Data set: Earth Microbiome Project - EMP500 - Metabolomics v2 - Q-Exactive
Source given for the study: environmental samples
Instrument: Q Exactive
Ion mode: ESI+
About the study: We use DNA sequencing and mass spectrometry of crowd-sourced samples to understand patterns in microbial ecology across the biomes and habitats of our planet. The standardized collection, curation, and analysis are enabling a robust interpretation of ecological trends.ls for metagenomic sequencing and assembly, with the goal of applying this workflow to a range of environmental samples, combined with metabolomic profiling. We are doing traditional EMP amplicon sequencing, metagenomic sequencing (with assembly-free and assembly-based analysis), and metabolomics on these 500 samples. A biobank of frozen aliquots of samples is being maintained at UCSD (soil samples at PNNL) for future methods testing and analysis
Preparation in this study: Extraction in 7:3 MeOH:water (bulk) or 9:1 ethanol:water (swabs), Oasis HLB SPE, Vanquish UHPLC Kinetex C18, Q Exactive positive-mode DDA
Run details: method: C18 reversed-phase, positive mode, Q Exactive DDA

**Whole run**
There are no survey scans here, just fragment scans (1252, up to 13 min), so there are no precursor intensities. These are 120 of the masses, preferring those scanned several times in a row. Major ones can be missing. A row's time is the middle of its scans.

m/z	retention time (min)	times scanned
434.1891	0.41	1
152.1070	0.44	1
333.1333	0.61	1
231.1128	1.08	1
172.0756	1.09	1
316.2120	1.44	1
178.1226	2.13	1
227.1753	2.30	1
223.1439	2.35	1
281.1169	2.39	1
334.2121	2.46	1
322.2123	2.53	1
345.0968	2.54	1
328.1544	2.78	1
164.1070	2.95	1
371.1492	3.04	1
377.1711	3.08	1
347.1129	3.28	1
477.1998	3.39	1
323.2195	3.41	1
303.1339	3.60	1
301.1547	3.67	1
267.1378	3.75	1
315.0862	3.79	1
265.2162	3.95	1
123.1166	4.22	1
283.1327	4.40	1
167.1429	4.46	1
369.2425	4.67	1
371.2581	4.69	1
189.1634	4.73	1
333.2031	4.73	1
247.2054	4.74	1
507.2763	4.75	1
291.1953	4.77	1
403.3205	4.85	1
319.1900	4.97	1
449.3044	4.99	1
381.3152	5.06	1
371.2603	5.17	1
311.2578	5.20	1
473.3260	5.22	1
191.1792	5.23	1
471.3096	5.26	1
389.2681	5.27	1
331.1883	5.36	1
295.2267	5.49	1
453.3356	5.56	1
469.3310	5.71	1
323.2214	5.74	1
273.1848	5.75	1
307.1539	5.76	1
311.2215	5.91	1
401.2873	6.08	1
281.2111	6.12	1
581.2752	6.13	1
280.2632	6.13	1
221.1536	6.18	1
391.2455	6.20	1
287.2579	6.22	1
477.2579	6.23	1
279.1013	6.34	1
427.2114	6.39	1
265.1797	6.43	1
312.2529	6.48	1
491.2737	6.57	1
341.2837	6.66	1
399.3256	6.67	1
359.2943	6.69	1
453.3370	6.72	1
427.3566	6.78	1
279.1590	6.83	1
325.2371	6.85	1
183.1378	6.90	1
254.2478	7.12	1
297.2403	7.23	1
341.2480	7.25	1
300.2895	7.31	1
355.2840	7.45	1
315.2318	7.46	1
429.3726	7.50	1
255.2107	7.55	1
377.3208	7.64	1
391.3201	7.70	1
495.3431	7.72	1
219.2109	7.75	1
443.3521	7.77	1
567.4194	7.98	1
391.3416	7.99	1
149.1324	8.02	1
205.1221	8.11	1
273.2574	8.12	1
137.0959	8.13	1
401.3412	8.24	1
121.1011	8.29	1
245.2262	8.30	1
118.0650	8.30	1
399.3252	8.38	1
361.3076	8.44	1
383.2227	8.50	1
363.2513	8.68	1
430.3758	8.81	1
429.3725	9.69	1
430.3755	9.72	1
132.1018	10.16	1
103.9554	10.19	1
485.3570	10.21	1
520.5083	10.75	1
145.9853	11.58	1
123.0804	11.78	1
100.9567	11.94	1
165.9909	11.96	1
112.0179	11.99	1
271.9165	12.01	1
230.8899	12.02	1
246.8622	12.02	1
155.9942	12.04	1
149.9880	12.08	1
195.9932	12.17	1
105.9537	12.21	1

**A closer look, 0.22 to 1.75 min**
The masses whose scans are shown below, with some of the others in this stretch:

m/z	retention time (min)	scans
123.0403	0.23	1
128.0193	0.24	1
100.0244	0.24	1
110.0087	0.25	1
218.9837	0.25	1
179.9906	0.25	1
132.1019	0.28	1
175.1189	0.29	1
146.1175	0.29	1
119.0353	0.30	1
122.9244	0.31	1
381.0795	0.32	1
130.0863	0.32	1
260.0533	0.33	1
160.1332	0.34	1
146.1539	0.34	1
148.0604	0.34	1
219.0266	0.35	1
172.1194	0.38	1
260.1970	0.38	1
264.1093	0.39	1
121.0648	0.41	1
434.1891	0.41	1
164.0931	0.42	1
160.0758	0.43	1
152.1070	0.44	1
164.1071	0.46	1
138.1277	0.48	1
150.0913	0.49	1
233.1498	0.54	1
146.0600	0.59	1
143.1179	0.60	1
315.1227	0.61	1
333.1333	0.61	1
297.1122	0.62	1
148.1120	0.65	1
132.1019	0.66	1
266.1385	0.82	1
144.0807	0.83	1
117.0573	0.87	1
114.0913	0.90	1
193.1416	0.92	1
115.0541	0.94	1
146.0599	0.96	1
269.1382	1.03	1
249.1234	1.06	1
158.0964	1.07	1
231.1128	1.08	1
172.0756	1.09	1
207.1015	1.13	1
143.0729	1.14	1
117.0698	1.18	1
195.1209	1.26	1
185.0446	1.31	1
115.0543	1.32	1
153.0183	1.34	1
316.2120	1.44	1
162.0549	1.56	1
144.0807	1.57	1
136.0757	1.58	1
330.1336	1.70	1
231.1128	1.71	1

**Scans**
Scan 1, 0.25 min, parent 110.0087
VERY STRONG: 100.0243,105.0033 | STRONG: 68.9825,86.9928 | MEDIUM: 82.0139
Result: Probably not a sample metabolite as such: magnesium adduct ion, MgC3H4NO2+. Estimated probability 0.96.

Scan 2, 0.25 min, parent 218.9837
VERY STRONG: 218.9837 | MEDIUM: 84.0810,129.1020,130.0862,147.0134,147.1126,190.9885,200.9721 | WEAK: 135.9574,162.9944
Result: Likely inorganic or metal-containing ion. This scan alone may not settle the call. Estimated probability 0.78.

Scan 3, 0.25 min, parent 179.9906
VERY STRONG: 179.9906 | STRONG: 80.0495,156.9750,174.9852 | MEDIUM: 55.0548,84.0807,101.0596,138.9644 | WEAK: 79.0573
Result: Likely inorganic or metal-containing ion. This scan alone may not settle the call. Estimated probability 0.78.

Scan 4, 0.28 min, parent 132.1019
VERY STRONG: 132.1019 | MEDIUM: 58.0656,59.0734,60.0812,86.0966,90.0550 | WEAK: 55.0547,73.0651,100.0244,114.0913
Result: C6H14NO2+; most likely C6H13NO2 as [M+H]+. No structure assigned. This scan alone may not settle the call. Estimated probability 0.75.
Peak formulas, by exact mass:
- 132.1019 = C6H14NO2+ precursor
- 114.0913 = C6H12NO+ (loss of H2O)
- 90.0550 = C3H8NO2+ (loss of C3H6)
- 86.0966 = C5H12N+ (loss of CH2O2)
- 73.0651 = C4H9O+ (loss of C2H5NO)
- 60.0812 = C3H10N+ (loss of C3H4O2)
- 58.0656 = C3H8N+ (loss of C3H6O2)
- 55.0547 = C4H7+ (loss of C2H7NO2)

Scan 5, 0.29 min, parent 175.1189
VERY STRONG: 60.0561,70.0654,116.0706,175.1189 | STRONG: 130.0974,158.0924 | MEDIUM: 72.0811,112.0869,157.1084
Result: Arginine, C6H14N4O2, [M+H]+, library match (level 2). SMILES N=C(N)NCCCC(N)C(=O)O.
Peak formulas, by exact mass:
- 175.1189 = C6H15N4O2+ precursor
- 158.0924 = C6H12N3O2+ (loss of NH3)
- 157.1084 = C6H13N4O+ (loss of H2O)
- 130.0974 = C5H12N3O+ (loss of CH3NO)
- 116.0706 = C5H10NO2+ (loss of CH5N3)
- 112.0869 = C5H10N3+ (loss of CH5NO2)
- 72.0811 = C4H10N+ (loss of C2H5N3O2)
- 70.0654 = C4H8N+ (loss of C2H7N3O2)

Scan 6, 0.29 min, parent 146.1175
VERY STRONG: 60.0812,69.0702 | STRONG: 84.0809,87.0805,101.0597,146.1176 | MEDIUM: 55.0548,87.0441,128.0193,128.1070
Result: Composition C7H16NO2+; not identified further. Estimated probability 0.98.
Peak formulas, by exact mass:
- 146.1176 = C7H16NO2+ precursor
- 128.1070 = C7H14NO+ (loss of H2O)
- 101.0597 = C5H9O2+ (loss of C2H7N)
- 87.0805 = C5H11O+ (loss of C2H5NO)
- 87.0441 = C4H7O2+ (loss of C3H9N)
- 84.0809 = C5H10N+ (loss of C2H6O2)
- 69.0702 = C5H9+ (loss of C2H7NO2)
- 60.0812 = C3H10N+ (loss of C4H6O2)
- 55.0548 = C4H7+ (loss of C3H9NO2)

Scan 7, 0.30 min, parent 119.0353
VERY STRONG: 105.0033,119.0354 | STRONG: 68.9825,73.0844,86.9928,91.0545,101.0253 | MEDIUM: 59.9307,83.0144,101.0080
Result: Tentative composition C5H3N4+. Another ion of the same compound would help confirm this.

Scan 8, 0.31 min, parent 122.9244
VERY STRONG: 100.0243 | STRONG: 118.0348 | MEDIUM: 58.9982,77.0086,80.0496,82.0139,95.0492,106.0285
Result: No confident match or formula.

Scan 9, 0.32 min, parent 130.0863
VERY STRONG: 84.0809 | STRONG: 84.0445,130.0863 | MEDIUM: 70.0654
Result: Composition C6H12NO2+; not identified further. Estimated probability 1.00.
Peak formulas, by exact mass:
- 130.0863 = C6H12NO2+ precursor
- 84.0809 = C5H10N+ (loss of CH2O2)
- 84.0445 = C4H6NO+ (loss of C2H6O)
- 70.0654 = C4H8N+ (loss of C2H4O2)

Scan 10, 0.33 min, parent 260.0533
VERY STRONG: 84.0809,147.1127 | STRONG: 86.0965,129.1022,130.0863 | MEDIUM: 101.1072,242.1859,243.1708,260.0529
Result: Unknown.

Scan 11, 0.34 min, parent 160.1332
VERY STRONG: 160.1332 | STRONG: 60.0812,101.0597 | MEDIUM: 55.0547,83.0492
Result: Composition C8H18NO2+; not identified further. Estimated probability 1.00.
Peak formulas, by exact mass:
- 160.1332 = C8H18NO2+ precursor
- 101.0597 = C5H9O2+ (loss of C3H9N)
- 83.0492 = C5H7O+
- 60.0812 = C3H10N+ (loss of C5H8O2)
- 55.0547 = C4H7+ (loss of C4H11NO2)

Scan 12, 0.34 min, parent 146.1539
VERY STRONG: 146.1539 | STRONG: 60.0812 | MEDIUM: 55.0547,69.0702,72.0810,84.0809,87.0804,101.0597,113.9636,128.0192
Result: Composition C8H20NO+; not identified further. Estimated probability 1.00.
Ranked candidates for C8H20NO [M]+:
- 2-hydroxypentyl(trimethyl)azanium, CCCC(O)C[N+](C)(C)C: 40%
- (3-hydroxy-2-methylbutyl)-trimethylazanium, CC(O)C(C)C[N+](C)(C)C: 7%
- 5-hydroxypentyl(trimethyl)azanium, C[N+](C)(C)CCCCCO: 4%
- none of these: 49%
Peak formulas, by exact mass:
- 146.1539 = C8H20NO+ precursor
- 87.0804 = C5H11O+ (loss of C3H9N)
- 84.0809 = C5H10N+
- 72.0810 = C4H10N+ (loss of C4H10O)
- 69.0702 = C5H9+
- 60.0812 = C3H10N+ (loss of C5H10O)
- 55.0547 = C4H7+

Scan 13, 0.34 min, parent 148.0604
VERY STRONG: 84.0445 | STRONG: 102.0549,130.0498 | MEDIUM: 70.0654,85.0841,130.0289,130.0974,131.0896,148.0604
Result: C5H10NO4+; most likely C5H9NO4 as [M+H]+. No structure assigned. This scan alone may not settle the call. Estimated probability 0.85.
Ranked candidates for C5H9NO4 [M+H]+:
- glutamic acid, NC(CCC(=O)O)C(=O)O: 30%
- 4-Hydroxyglutamate semialdehyde, NC(CC(O)C=O)C(=O)O: 11%
- none of these: 59%
Peak formulas, by exact mass:
- 148.0604 = C5H10NO4+ precursor
- 130.0498 = C5H8NO3+ (loss of H2O)
- 102.0549 = C4H8NO2+ (loss of CH2O2)
- 84.0445 = C4H6NO+ (loss of CH2O2 + H2O)
- 70.0654 = C4H8N+ (loss of CH2O4)

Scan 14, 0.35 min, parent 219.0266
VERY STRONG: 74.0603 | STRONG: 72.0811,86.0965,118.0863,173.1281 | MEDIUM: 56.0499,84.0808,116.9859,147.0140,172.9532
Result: Small ions: 74.0603 C3H8NO+, 56.0499 C3H6N+.

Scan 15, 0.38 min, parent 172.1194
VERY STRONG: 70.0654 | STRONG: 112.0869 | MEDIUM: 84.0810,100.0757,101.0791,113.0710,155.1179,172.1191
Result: Tentative composition C6H14N5O+. Estimated probability 0.86.
Peak formulas, by exact mass:
- 172.1191 = C6H14N5O+ precursor
- 113.0710 = C5H9N2O+ (loss of CH5N3)
- 112.0869 = C5H10N3+ (loss of CH4N2O)
- 70.0654 = C4H8N+ (loss of C2H6N4O)

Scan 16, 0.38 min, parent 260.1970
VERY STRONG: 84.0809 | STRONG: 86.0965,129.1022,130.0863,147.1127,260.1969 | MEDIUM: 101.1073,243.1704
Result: C12H25N3O3, seen as [M+H]+. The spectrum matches H-Lys-Leu-OH, CC(C)CC(NC(=O)C(N)CCCCN)C(=O)O (MSI level 2). Alternative with the same formula: isoleucyl-lysine (CCC(C)C(N)C(=O)NC(CCCCN)C(=O)O).
Peak formulas, by exact mass:
- 260.1969 = C12H26N3O3+ precursor
- 243.1704 = C12H23N2O3+ (loss of NH3)
- 130.0863 = C6H12NO2+ (loss of C6H14N2O)
- 129.1022 = C6H13N2O+ (loss of C6H13NO2)
- 101.1073 = C5H13N2+ (loss of C7H13NO3)
- 86.0965 = C5H12N+ (loss of C7H14N2O3)
- 84.0809 = C5H10N+ (loss of C7H16N2O3)

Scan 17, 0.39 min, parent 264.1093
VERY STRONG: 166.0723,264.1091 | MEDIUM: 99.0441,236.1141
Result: C11H14N5O3+; most likely C11H13N5O3 as [M+H]+. No structure assigned. Estimated probability 0.87.
Peak formulas, by exact mass:
- 264.1091 = C11H14N5O3+ precursor
- 236.1141 = C10H14N5O2+ (loss of CO)
- 166.0723 = C6H8N5O+ (loss of C5H6O2)
- 99.0441 = C5H7O2+ (loss of C6H7N5O)

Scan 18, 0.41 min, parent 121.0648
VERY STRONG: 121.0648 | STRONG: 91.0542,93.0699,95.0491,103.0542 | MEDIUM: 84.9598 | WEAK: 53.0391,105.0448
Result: Composition C8H9O+; not identified further. Estimated probability 1.00.
Peak formulas, by exact mass:
- 121.0648 = C8H9O+ precursor
- 103.0542 = C8H7+ (loss of H2O)
- 95.0491 = C6H7O+ (loss of C2H2)
- 93.0699 = C7H9+ (loss of CO)
- 91.0542 = C7H7+ (loss of CH2O)
- 53.0391 = C4H5+ (loss of C4H4O)

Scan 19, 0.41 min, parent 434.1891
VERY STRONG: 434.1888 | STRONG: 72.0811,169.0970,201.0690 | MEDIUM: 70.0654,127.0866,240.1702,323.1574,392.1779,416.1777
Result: C17H32N5O4S2+; most likely C17H31N5O4S2 as [M+H]+. No structure assigned. Estimated probability 0.87.
Peak formulas, by exact mass:
- 434.1888 = C17H32N5O4S2+ precursor
- 416.1777 = C17H30N5O3S2+ (loss of H2O)
- 392.1779 = C15H30N5O3S2+ (loss of C2H2O)
- 323.1574 = C12H27N4O2S2+ (loss of C5H5NO2)
- 240.1702 = C12H22N3O2+ (loss of C5H10N2O2S2)
- 169.0970 = C8H13N2O2+
- 127.0866 = C6H11N2O+
- 72.0811 = C4H10N+
- 70.0654 = C4H8N+

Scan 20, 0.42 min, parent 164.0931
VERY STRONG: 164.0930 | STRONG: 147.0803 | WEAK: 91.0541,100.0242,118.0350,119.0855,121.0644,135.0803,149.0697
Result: Tentative composition C7H10N5+. This scan alone may not settle the call.

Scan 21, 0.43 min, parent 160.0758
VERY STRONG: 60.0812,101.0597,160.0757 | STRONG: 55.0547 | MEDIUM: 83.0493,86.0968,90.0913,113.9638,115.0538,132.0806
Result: C10H10NO+; most likely C10H9NO as [M+H]+. No structure assigned.

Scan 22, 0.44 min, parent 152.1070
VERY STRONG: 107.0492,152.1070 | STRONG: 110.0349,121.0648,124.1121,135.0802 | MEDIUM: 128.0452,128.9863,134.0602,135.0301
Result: C9H14NO+; most likely C9H13NO as [M+H]+. No structure assigned. Estimated probability 0.91.
Ranked candidates for C9H13NO [M+H]+:
- 4-(3-aminopropyl)phenol, NCCCc1ccc(O)cc1: 21%
- 4-Hydroxyamphetamine, CC(N)Cc1ccc(O)cc1: 7%
- Gepefrine, CC(N)Cc1cccc(O)c1: 6%
- none of these: 66%
Peak formulas, by exact mass:
- 152.1070 = C9H14NO+ precursor
- 135.0802 = C9H11O+ (loss of NH3)
- 124.1121 = C8H14N+ (loss of CO)
- 121.0648 = C8H9O+ (loss of CH5N)
- 107.0492 = C7H7O+ (loss of C2H7N)

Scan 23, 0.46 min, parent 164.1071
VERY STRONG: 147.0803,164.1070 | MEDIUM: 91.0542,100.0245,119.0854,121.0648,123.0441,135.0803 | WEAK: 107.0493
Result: Composition C10H14NO+; not identified further. Estimated probability 1.00.
Peak formulas, by exact mass:
- 164.1070 = C10H14NO+ precursor
- 147.0803 = C10H11O+ (loss of NH3)
- 135.0803 = C9H11O+ (loss of CH3N)
- 121.0648 = C8H9O+ (loss of C2H5N)
- 119.0854 = C9H11+ (loss of CH3NO)
- 107.0493 = C7H7O+ (loss of C3H7N)
- 91.0542 = C7H7+ (loss of C3H7NO)

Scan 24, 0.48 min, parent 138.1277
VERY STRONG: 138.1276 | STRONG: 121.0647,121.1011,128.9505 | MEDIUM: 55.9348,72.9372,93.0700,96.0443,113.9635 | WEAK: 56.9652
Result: Composition C9H16N+; not identified further.

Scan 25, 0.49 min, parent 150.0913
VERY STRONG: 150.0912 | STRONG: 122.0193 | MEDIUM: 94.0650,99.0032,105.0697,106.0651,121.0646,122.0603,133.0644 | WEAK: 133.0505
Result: Composition C9H12NO+; not identified further. Estimated probability 1.00.
Peak formulas, by exact mass:
- 150.0912 = C9H12NO+ precursor
- 133.0644 = C9H9O+ (loss of NH3)
- 122.0603 = C7H8NO+ (loss of C2H4)
- 121.0646 = C8H9O+ (loss of CH3N)
- 106.0651 = C7H8N+ (loss of C2H4O)
- 105.0697 = C8H9+ (loss of CH3NO)
- 94.0650 = C6H8N+ (loss of C3H4O)

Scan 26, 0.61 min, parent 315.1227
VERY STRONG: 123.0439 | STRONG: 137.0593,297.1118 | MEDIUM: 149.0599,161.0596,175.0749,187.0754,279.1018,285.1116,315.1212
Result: C18H19O5+; most likely C18H18O5 as [M+H]+. No structure assigned. Estimated probability 0.75.
Peak formulas, by exact mass:
- 315.1212 = C18H19O5+ precursor
- 297.1118 = C18H17O4+ (loss of H2O)
- 285.1116 = C17H17O4+ (loss of CH2O)
- 279.1018 = C18H15O3+ (loss of 2 H2O)
- 187.0754 = C12H11O2+ (loss of C6H8O3)
- 175.0749 = C11H11O2+ (loss of C7H8O3)
- 161.0596 = C10H9O2+ (loss of C8H10O3)
- 149.0599 = C9H9O2+ (loss of C9H10O3)
- 137.0593 = C8H9O2+ (loss of C10H10O3)
- 123.0439 = C7H7O2+ (loss of C11H12O3)

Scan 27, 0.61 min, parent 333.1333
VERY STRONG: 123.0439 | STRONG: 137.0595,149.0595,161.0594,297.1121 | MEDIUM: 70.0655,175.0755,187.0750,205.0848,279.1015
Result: C18H21O6+; most likely C18H20O6 as [M+H]+. No structure assigned. Estimated probability 0.84.
Ranked candidates for C18H20O6 [M+H]+:
- OCC1C(Cc2ccc(O)c(O)c2)COC1c1ccc(O)c(O)c1 (in silico): 9%
- OCC(=Cc1ccc(O)c(O)c1)C(CO)Cc1ccc(O)c(O)c1: 6%
- none of these: 85%
Peak formulas, by exact mass:
- 297.1121 = C18H17O4+ (loss of 2 H2O)
- 279.1015 = C18H15O3+ (loss of 3 H2O)
- 205.0848 = C12H13O3+ (loss of C6H8O3)
- 187.0750 = C12H11O2+ (loss of C6H10O4)
- 175.0755 = C11H11O2+ (loss of C7H10O4)
- 161.0594 = C10H9O2+ (loss of C8H12O4)
- 149.0595 = C9H9O2+ (loss of C9H12O4)
- 137.0595 = C8H9O2+ (loss of C10H12O4)
- 123.0439 = C7H7O2+

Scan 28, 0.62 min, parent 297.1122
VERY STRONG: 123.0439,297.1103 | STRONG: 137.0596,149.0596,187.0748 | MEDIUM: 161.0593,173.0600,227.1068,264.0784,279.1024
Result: Elutes with scan 26, and the two masses fit one molecule, C18H18O5, as [M+H]+ there and [M+H-H2O]+ here. The ion is then C18H17O4+.
Peak formulas, by exact mass:
- 297.1103 = C18H17O4+ precursor
- 279.1024 = C18H15O3+ (loss of H2O)
- 227.1068 = C15H15O2+ (loss of C3H2O2)
- 187.0748 = C12H11O2+ (loss of C6H6O2)
- 173.0600 = C11H9O2+ (loss of C7H8O2)
- 161.0593 = C10H9O2+ (loss of C8H8O2)
- 149.0596 = C9H9O2+ (loss of C9H8O2)
- 137.0596 = C8H9O2+ (loss of C10H8O2)
- 123.0439 = C7H7O2+ (loss of C11H10O2)

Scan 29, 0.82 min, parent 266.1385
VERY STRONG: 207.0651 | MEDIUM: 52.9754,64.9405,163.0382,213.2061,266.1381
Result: Composition C14H20NO4+; not identified further. Estimated probability 0.97.
Peak formulas, by exact mass:
- 266.1381 = C14H20NO4+ precursor
- 207.0651 = C11H11O4+ (loss of C3H9N)
- 163.0382 = C9H7O3+ (loss of C5H13NO)

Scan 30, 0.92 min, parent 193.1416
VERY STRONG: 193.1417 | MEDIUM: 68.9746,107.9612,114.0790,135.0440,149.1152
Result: Tentative composition C12H18NO+. What was isolated is the M+1 isotope of that ion.

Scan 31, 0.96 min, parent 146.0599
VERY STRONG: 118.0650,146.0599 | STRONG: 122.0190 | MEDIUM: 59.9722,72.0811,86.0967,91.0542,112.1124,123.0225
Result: Composition C9H8NO+; not identified further. Estimated probability 1.00.
Peak formulas, by exact mass:
- 146.0599 = C9H8NO+ precursor
- 118.0650 = C8H8N+ (loss of CO)
- 91.0542 = C7H7+ (loss of C2HNO)

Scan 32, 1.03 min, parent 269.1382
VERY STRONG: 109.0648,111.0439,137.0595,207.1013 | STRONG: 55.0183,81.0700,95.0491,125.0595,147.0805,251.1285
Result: Composition C14H21O5+; not identified further. Estimated probability 0.97.
Peak formulas, by exact mass:
- 251.1285 = C14H19O4+ (loss of H2O)
- 207.1013 = C12H15O3+ (loss of C2H6O2)
- 147.0805 = C10H11O+ (loss of C4H10O4)
- 137.0595 = C8H9O2+ (loss of C6H12O3)
- 125.0595 = C7H9O2+ (loss of C7H12O3)
- 111.0439 = C6H7O2+ (loss of C8H14O3)
- 109.0648 = C7H9O+ (loss of C7H12O4)
- 95.0491 = C6H7O+ (loss of C8H14O4)
- 81.0700 = C6H9+ (loss of C8H12O5)
- 55.0183 = C3H3O+

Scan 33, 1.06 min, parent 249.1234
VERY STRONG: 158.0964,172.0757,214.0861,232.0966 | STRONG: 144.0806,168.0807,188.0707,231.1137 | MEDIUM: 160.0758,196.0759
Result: C13H17N2O3+; most likely C13H16N2O3 as [M+H]+. No structure assigned. Estimated probability 0.80.
Ranked candidates for C13H16N2O3 [M+H]+:
- 2-amino-3-[2-(2-hydroxyethyl)-1H-indol-3-yl]propanoic acid, NC(Cc1c(CCO)[nH]c2ccccc12)C(=O)O: 19%
- NC(CC12OCCC1Nc1ccccc12)C(=O)O: 3%
- NC(CC12CCOC1Nc1ccccc12)C(=O)O: 3%
- none of these: 75%
Peak formulas, by exact mass:
- 232.0966 = C13H14NO3+ (loss of NH3)
- 231.1137 = C13H15N2O2+ (loss of H2O)
- 214.0861 = C13H12NO2+ (loss of H2O + NH3)
- 196.0759 = C13H10NO+ (loss of 2 H2O + NH3)
- 188.0707 = C11H10NO2+ (loss of C2H7NO)
- 172.0757 = C11H10NO+ (loss of C2H7NO2)
- 168.0807 = C12H10N+
- 160.0758 = C10H10NO+ (loss of C3H7NO2)
- 158.0964 = C11H12N+ (loss of C2H5NO3)
- 144.0806 = C10H10N+ (loss of C3H7NO3)

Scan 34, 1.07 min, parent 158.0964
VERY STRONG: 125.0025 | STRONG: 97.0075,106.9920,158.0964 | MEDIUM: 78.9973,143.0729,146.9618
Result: Composition C11H12N+; not identified further. May be an in-source fragment. Some main peaks are unassigned, so the spectrum may be mixed.

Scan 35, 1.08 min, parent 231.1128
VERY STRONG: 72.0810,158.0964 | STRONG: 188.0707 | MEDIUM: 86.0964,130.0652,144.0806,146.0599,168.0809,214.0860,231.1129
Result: Elutes with scan 33, and the two masses fit one molecule, C13H16N2O3, as [M+H]+ there and [M+H-H2O]+ here. The ion is then C13H15N2O2+.
Peak formulas, by exact mass:
- 231.1129 = C13H15N2O2+ precursor
- 214.0860 = C13H12NO2+ (loss of NH3)
- 188.0707 = C11H10NO2+ (loss of C2H5N)
- 168.0809 = C12H10N+ (loss of CH5NO2)
- 158.0964 = C11H12N+ (loss of C2H3NO2)
- 146.0599 = C9H8NO+ (loss of C4H7NO)
- 144.0806 = C10H10N+ (loss of C3H5NO2)
- 130.0652 = C9H8N+ (loss of C4H7NO2)
- 72.0810 = C4H10N+ (loss of C9H5NO2)

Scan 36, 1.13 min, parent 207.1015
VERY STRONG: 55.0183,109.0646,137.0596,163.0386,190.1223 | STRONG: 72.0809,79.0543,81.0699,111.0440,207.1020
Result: Composition C12H15O3+; not identified further. Estimated probability 0.95.
Peak formulas, by exact mass:
- 207.1020 = C12H15O3+ precursor
- 163.0386 = C9H7O3+ (loss of C3H8)
- 137.0596 = C8H9O2+ (loss of C4H6O)
- 111.0440 = C6H7O2+ (loss of C6H8O)
- 109.0646 = C7H9O+ (loss of C5H6O2)
- 81.0699 = C6H9+ (loss of C6H6O3)
- 79.0543 = C6H7+ (loss of C6H8O3)
- 55.0183 = C3H3O+ (loss of C9H12O2)

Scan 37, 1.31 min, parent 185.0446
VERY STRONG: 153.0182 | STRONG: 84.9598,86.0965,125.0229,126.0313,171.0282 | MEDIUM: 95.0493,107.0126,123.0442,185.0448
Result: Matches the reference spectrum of Methylgallate. Formula C8H8O5, ion [M+H]+, structure c1(O)c(O)cc(C(=O)OC)cc1O.
Peak formulas, by exact mass:
- 185.0448 = C8H9O5+ precursor
- 171.0282 = C7H7O5+ (loss of CH2)
- 153.0182 = C7H5O4+ (loss of CH4O)
- 126.0313 = C6H6O3+•
- 125.0229 = C6H5O3+ (loss of C2H4O2)
- 123.0442 = C7H7O2+ (loss of CH2O3)
- 95.0493 = C6H7O+ (loss of C2H2O4)

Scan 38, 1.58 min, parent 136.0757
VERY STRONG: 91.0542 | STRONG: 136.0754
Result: Composition C8H10NO+; not identified further. Estimated probability 1.00.
Peak formulas, by exact mass:
- 136.0754 = C8H10NO+ precursor
- 91.0542 = C7H7+ (loss of CH3NO)

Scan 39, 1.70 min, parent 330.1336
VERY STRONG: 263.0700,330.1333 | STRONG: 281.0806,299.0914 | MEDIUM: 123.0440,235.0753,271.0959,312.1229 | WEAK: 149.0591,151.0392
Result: Composition C18H20NO5+; not identified further. Estimated probability 1.00.
Peak formulas, by exact mass:
- 330.1333 = C18H20NO5+ precursor
- 312.1229 = C18H18NO4+ (loss of H2O)
- 299.0914 = C17H15O5+ (loss of CH5N)
- 281.0806 = C17H13O4+
- 271.0959 = C16H15O4+ (loss of C2H5NO)
- 263.0700 = C17H11O3+
- 235.0753 = C16H11O2+
- 151.0392 = C8H7O3+ (loss of C10H13NO2)
- 149.0591 = C9H9O2+ (loss of C9H11NO3)
- 123.0440 = C7H7O2+

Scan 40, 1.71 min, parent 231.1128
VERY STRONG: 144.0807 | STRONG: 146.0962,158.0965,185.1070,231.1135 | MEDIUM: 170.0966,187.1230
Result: C13H15N2O2+; most likely C13H14N2O2 as [M+H]+. No structure assigned. Estimated probability 0.96.
Peak formulas, by exact mass:
- 231.1135 = C13H15N2O2+ precursor
- 187.1230 = C12H15N2+ (loss of CO2)
- 185.1070 = C12H13N2+ (loss of CH2O2)
- 170.0966 = C12H12N+ (loss of CH3NO2)
- 158.0965 = C11H12N+ (loss of C2H3NO2)
- 146.0962 = C10H12N+ (loss of C3H3NO2)
- 144.0807 = C10H10N+ (loss of C3H5NO2)

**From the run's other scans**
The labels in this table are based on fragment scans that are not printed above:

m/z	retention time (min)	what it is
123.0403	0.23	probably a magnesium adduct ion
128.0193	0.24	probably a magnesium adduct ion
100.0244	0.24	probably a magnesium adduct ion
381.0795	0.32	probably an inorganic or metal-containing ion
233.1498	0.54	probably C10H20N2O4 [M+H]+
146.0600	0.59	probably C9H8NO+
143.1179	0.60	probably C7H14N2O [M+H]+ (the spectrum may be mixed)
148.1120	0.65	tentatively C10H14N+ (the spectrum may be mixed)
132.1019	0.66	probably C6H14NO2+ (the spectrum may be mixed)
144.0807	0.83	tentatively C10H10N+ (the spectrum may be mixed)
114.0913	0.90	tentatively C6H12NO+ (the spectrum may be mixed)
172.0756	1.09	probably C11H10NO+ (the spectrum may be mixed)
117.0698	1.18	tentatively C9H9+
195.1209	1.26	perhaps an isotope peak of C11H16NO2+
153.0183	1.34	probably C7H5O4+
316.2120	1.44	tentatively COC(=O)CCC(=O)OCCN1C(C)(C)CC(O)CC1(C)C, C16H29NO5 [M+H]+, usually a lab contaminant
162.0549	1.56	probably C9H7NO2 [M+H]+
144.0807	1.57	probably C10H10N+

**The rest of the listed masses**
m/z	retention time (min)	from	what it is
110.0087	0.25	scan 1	probably a magnesium adduct ion
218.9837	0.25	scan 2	probably an inorganic or metal-containing ion
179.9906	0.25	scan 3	probably an inorganic or metal-containing ion
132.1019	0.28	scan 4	probably C6H13NO2 [M+H]+
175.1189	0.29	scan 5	putatively Arginine, C6H14N4O2 [M+H]+
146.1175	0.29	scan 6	C7H16NO2+
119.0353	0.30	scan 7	tentatively C5H3N4+
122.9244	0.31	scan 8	no label
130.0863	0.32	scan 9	C6H12NO2+
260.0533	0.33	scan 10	no label
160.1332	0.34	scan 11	C8H18NO2+
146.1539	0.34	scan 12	C8H20NO+
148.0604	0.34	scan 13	probably C5H9NO4 [M+H]+
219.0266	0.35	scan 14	no label
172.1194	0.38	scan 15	tentatively C6H14N5O+
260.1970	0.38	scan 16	putatively H-Lys-Leu-OH or an isomer, C12H25N3O3 [M+H]+
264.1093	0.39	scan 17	probably C11H13N5O3 [M+H]+
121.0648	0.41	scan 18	C8H9O+
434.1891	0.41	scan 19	probably C17H31N5O4S2 [M+H]+
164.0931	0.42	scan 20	tentatively C7H10N5+
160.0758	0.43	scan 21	probably C10H9NO [M+H]+
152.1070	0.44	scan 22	probably C9H13NO [M+H]+
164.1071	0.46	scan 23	C10H14NO+
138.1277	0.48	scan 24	probably C9H16N+
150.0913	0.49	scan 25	C9H12NO+
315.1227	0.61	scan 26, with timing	probably [M+H-H2O]+ of the molecule that gives 333.1333 (C18H20O6)
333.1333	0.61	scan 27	probably C18H20O6 [M+H]+
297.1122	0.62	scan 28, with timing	probably [M+H-2H2O]+ of the molecule that gives 333.1333 (C18H20O6)
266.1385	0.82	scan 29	C14H20NO4+
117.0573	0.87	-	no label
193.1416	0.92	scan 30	perhaps an isotope peak of C12H18NO+
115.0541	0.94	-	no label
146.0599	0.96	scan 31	C9H8NO+
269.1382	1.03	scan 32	C14H21O5+
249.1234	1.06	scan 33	probably C13H16N2O3 [M+H]+
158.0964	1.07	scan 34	probably C11H12N+ (the spectrum may be mixed)
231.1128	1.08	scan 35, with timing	probably [M+H-H2O]+ of the molecule that gives 249.1234 (C13H16N2O3)
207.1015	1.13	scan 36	C12H15O3+
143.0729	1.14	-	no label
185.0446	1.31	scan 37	putatively Methylgallate, C8H8O5 [M+H]+
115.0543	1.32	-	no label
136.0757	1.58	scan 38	C8H10NO+
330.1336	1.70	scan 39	C18H20NO5+
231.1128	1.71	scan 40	probably C13H14N2O2 [M+H]+

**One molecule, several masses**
- At 0.61 min, 3 masses probably come from one molecule, C18H20O6: 333.1333 [M+H]+, 315.1227 [M+H-H2O]+ and 297.1122 [M+H-2H2O]+.
- At 1.06 min, 2 masses probably come from one molecule, C13H16N2O3: 249.1234 [M+H]+ and 231.1128 [M+H-H2O]+.